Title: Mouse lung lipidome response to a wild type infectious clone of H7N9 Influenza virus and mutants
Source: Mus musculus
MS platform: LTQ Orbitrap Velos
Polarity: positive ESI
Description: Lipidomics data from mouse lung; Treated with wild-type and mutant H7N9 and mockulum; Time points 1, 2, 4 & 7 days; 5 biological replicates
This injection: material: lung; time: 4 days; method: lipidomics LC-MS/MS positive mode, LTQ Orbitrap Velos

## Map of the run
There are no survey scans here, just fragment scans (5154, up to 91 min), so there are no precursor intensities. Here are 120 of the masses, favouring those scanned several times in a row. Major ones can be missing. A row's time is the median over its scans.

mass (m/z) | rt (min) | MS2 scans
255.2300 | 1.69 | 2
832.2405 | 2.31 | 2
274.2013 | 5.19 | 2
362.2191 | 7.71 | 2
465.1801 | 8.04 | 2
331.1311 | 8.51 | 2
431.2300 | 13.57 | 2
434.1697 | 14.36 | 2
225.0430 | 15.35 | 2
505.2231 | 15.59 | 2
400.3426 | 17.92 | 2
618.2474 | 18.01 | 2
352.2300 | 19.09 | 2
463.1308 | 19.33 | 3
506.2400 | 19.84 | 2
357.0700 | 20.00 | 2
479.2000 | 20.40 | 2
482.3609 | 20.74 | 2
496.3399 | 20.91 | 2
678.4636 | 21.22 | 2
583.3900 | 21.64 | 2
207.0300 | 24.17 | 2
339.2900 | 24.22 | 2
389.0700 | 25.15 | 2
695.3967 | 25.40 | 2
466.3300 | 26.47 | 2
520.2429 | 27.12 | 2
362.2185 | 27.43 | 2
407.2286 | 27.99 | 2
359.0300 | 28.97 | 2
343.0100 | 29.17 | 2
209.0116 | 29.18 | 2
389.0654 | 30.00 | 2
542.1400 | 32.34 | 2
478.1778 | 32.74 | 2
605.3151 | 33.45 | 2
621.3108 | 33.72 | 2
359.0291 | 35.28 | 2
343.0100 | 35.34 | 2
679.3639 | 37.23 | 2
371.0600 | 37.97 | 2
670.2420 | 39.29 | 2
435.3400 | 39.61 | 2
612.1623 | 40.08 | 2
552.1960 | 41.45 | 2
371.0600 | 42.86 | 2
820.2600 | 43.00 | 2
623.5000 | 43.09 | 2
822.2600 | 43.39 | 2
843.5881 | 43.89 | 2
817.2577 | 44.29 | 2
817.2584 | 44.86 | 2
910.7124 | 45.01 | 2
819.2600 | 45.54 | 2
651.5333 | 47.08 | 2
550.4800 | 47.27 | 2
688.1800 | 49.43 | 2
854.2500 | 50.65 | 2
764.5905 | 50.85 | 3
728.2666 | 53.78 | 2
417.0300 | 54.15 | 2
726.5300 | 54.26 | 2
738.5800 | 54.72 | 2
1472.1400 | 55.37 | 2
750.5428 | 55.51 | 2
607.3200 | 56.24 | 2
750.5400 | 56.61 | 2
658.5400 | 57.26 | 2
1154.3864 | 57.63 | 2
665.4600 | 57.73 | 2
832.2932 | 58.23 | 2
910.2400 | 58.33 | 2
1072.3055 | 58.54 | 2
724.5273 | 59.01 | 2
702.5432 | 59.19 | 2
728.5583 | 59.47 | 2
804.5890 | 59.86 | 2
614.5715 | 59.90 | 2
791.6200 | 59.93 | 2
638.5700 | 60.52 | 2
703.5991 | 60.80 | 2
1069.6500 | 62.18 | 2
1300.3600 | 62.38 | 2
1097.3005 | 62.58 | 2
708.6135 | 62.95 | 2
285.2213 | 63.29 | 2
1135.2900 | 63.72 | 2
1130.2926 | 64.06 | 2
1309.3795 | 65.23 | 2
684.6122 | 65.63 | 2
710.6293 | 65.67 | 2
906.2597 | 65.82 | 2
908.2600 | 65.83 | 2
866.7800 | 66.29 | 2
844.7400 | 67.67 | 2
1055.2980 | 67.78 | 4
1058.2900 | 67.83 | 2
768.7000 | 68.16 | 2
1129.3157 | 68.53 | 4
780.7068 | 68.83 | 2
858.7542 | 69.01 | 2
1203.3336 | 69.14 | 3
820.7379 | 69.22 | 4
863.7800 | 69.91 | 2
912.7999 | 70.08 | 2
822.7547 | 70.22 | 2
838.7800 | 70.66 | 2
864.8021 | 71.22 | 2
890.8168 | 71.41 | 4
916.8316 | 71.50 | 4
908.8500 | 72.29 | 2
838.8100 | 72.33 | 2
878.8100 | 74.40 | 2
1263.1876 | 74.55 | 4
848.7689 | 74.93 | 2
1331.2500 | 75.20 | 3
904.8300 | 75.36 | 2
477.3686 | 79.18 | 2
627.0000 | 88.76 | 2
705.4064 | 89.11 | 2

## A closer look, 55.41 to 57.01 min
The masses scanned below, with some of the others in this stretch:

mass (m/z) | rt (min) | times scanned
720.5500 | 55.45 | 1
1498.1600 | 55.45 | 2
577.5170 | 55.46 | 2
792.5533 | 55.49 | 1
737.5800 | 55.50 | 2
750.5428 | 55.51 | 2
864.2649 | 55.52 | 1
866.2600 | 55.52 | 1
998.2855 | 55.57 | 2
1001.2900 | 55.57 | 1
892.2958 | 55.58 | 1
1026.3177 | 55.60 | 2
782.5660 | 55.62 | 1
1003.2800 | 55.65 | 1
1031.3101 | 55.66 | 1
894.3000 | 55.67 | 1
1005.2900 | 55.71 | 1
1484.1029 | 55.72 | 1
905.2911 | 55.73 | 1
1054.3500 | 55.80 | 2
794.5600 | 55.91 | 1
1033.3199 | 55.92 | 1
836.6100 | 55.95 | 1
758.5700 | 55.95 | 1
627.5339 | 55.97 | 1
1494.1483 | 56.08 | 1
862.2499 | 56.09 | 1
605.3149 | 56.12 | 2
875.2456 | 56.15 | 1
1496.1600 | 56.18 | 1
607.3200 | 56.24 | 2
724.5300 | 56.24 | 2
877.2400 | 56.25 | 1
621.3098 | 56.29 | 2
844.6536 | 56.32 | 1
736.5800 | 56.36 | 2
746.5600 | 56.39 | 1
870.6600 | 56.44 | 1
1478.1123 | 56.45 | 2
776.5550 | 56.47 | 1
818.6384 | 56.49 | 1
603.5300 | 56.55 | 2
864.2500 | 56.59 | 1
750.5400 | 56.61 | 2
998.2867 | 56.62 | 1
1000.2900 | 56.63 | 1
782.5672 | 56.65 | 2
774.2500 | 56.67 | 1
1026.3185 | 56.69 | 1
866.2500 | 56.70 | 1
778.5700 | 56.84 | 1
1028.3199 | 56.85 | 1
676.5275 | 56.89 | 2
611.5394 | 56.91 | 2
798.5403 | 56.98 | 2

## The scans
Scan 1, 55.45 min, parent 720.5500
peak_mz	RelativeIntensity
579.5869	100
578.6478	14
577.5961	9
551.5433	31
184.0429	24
Candidate ion formulas, none certain: C39H79NO8P+, score 0.11. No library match.

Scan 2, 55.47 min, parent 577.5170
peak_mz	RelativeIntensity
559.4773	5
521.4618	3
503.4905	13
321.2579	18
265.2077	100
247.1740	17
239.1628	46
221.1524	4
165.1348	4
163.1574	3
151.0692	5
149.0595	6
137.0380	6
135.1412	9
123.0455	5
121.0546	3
The ion is C37H69O4+. A better scan would help confirm this.

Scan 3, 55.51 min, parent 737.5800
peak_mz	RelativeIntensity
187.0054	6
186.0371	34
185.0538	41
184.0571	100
Candidate ion formulas, none certain: C39H82N2O8P+, score 0.20. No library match.

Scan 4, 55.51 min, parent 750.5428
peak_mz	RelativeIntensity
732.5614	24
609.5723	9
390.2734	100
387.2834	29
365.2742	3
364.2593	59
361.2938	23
The ion is C43H77NO7P+. A better scan would help confirm this.

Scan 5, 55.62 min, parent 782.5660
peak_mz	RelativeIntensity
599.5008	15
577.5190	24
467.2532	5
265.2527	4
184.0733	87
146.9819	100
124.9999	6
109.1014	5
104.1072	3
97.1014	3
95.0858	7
The ion is C42H82NNaO8P+. Likely class: Glycerophospholipids.
Peak assignments: 95.0858 C7H11+; 109.1014 C8H13+; 146.9819 C2H5NaO4P+; 467.2532 C23H41NaO6P+

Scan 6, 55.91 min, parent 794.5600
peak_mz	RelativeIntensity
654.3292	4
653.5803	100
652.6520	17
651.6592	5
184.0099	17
Ion formula probably C45H79NO8P+. What was isolated is the M+2 isotope of that ion.

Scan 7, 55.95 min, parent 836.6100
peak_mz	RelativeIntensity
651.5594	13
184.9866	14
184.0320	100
Ion formula probably C44H86NO13+. A better scan would help confirm this.

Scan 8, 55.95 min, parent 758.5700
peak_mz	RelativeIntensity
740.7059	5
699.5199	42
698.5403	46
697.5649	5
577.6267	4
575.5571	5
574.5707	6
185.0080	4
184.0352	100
A weak lead: PC O-32:0;O, C40H82NO8P, [M+Na]+. Another ion of the same compound would help confirm this.

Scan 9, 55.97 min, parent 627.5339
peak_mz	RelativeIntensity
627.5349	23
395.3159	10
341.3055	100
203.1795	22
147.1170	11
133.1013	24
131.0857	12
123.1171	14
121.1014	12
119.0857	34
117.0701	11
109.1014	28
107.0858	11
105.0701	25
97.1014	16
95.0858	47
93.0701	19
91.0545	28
Ion formula probably C41H71O4+.
Peak assignments: 91.0545 C7H7+; 93.0701 C7H9+; 95.0858 C7H11+; 97.1014 C7H13+; 105.0701 C8H9+; 107.0858 C8H11+; 109.1014 C8H13+; 117.0701 C9H9+; 119.0857 C9H11+; 121.1014 C9H13+; 123.1171 C9H15+; 131.0857 C10H11+; 133.1013 C10H13+; 147.1170 C11H15+; 203.1795 C15H23+; 341.3055 C21H41O3+; 395.3159 C24H43O4+; 627.5349 C41H71O4+ (precursor)

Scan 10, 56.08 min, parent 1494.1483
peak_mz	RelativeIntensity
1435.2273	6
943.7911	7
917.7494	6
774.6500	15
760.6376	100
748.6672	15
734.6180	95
Ion formula probably C80H164N2NaO16P2+. Another ion of the same compound would help confirm this. Much of the strong signal is not assigned to this ion.

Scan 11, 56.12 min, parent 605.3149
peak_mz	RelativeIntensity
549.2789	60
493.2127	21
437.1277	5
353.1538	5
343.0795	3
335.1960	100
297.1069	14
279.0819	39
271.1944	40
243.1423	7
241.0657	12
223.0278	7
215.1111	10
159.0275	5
The ion is C33H51O6P2+. A better scan would help confirm this.

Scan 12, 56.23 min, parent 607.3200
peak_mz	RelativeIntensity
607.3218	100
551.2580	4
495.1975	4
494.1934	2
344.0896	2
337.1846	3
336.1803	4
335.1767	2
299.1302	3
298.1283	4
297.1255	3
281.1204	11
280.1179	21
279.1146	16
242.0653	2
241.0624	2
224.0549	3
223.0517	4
Neutral losses: C4H8 to 551.2580. Formula: undetermined. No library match.

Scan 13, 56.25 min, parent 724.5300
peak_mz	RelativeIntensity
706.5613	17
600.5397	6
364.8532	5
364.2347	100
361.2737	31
Ion formula probably C41H75NO7P+.

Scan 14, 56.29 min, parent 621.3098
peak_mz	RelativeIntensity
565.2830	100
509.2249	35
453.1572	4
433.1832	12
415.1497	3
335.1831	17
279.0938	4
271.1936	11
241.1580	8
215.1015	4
C33H51O7P2+; most likely C33H50O7P2 as [M+H]+. No structure assigned. Likely class: Benzene and substituted derivatives. A better scan would help confirm this.
Structure candidates for C33H50O7P2 [M+H]+, most likely first: CC(C)(C)c1ccc(OP2OCC3(CO2)COP(=O)(Oc2ccc(C(C)(C)C)cc2C(C)(C)C)OC3)c(C(C)(C)C)c1: 29%; CC(C)(C)c1ccc(OP2(=O)OCC3(CO2)COP(=O)(c2ccc(C(C)(C)C)cc2C(C)(C)C)OC3)c(C(C)(C)C)c1 (in silico): 3%; other: 68%
Peak assignments: 509.2249 C26H39O6P2+ (C7H12O lost); 565.2830 C30H47O6P2+ (C3H4O lost)

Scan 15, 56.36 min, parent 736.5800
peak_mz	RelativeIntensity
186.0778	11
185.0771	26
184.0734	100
A weak lead: PC O-32:0;O, C40H82NO8P, [M+H]+.
Peak assignments: 184.0734 C5H15NO4P+

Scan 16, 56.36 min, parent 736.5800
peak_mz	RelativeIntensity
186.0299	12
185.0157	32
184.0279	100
Ion formula probably C40H83NO8P+. Likely class: Glycerophospholipids. A better scan would help confirm this.
Peak assignments: 184.0279 C8H9O3P+•

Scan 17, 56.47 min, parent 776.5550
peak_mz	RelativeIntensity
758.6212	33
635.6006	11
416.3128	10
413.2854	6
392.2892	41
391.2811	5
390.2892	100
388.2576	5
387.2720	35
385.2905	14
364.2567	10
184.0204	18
Ion formula probably C45H79NO7P+. A better scan would help confirm this.

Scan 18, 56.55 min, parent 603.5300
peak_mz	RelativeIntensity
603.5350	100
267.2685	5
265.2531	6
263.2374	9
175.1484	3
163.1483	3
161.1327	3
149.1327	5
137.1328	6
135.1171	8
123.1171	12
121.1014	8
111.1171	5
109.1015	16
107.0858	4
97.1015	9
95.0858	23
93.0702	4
Low-mass fragments fit 163.1483 C12H19+, 161.1327 C12H17+, 149.1327 C11H17+, 137.1328 C10H17+, 135.1171 C10H15+, 123.1171 C9H15+, 121.1014 C9H13+, 111.1171 C8H15+, 109.1015 C8H13+, 107.0858 C8H11+, 97.1015 C7H13+, 95.0858 C7H11+, 93.0702 C7H9+. Formula: undetermined. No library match.

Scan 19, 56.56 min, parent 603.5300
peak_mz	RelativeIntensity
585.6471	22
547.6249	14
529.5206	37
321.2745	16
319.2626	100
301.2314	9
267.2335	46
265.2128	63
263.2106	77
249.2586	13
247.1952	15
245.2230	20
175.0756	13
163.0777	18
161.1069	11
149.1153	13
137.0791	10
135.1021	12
Low-mass fragments fit 161.1069 C10H13N2+, 135.1021 C6H15O3+. Candidate ion formulas, none certain: C34H71N2O6+, score 0.29. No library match.

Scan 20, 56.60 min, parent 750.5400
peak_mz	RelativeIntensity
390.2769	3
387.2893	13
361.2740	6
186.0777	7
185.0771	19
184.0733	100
Ion formula probably C43H77NO7P+. Likely class: Glycerophospholipids. A better scan would help confirm this.
Peak assignments: 184.0733 C5H15NO4P+; 361.2740 C23H37O3+; 387.2893 C25H39O3+

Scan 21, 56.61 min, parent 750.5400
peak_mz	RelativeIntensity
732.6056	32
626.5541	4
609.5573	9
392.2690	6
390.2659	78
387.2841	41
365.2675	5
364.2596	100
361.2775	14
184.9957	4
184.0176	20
Ion formula probably C43H77NO7P+. A better scan would help confirm this.
Peak assignments: 361.2775 C26H35N+•; 364.2596 C18H39NO4P+; 365.2675 C22H37O4+; 390.2659 C23H36NO4+; 626.5541 C41H72NO3+ (C2H5O4P lost)

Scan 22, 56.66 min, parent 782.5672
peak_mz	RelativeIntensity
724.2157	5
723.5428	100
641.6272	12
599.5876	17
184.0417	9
Ion formula probably C42H82NNaO8P+. Much of the strong signal is not assigned to this ion.

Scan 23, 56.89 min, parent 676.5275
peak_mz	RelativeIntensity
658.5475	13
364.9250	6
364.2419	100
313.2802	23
A weak lead: PE O-32:1, C37H74NO7P, [M+H]+.

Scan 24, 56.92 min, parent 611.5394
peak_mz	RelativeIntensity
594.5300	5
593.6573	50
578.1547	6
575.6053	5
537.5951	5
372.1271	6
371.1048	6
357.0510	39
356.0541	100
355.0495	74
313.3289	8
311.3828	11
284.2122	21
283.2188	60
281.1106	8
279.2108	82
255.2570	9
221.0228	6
Ion formula probably C37H72NO5+. What was isolated is the M+1 isotope of that ion.

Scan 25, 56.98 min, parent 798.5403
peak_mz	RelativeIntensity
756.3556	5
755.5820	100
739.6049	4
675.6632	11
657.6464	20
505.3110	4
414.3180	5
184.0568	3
The ion is C45H78NNaO7P+. A better scan would help confirm this. Much of the strong signal is not assigned to this ion.

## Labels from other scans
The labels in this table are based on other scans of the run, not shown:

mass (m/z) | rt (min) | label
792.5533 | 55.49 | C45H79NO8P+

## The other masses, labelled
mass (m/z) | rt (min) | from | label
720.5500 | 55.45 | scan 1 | unknown
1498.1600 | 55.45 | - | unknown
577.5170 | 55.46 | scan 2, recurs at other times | probably C37H69O4+ (perhaps background, or a peak's tail)
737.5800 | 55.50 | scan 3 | unknown
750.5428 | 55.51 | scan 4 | probably C43H77NO7P+
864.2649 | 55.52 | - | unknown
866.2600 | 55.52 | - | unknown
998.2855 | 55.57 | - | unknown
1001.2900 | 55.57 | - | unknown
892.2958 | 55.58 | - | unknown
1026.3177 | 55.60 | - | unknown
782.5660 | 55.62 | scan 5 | C42H82NNaO8P+
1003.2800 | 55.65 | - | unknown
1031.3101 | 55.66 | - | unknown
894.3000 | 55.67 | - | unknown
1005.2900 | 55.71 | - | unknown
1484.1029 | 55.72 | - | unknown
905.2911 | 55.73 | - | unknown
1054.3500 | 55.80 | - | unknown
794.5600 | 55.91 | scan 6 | perhaps an isotope peak of C45H79NO8P+
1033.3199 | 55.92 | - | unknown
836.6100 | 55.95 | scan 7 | tentatively C44H86NO13+
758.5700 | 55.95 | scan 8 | tentatively PC O-32:0;O, C40H82NO8P [M+Na]+
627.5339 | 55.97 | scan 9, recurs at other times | tentatively C41H71O4+ (perhaps background, or a peak's tail)
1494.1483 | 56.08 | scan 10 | tentatively C80H164N2NaO16P2+ (the spectrum may be mixed)
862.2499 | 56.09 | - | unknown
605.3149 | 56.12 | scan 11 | probably C33H51O6P2+
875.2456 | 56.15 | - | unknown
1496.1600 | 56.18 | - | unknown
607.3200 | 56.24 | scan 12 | unknown
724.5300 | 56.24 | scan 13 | tentatively C41H75NO7P+
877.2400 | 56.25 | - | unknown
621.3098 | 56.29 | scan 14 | probably C33H50O7P2 [M+H]+
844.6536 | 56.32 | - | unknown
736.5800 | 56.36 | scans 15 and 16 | tentatively PC O-32:0;O, C40H82NO8P [M+H]+
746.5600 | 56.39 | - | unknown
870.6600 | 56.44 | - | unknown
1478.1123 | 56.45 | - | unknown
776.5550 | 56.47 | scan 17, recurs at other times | tentatively C45H79NO7P+ (perhaps background, or a peak's tail)
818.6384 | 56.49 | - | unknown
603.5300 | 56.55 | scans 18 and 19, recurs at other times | unknown (perhaps background, or a peak's tail)
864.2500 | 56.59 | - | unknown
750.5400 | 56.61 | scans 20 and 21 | tentatively C43H77NO7P+
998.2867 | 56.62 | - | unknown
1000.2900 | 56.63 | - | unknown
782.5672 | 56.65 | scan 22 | tentatively C42H82NNaO8P+ (the spectrum may be mixed)
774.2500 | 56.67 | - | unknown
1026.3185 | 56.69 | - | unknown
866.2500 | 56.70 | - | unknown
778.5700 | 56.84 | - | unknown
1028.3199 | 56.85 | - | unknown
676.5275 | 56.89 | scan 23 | tentatively PE O-32:1, C37H74NO7P [M+H]+
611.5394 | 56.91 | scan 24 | perhaps an isotope peak of C37H72NO5+
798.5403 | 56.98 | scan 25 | probably C45H78NNaO7P+ (the spectrum may be mixed)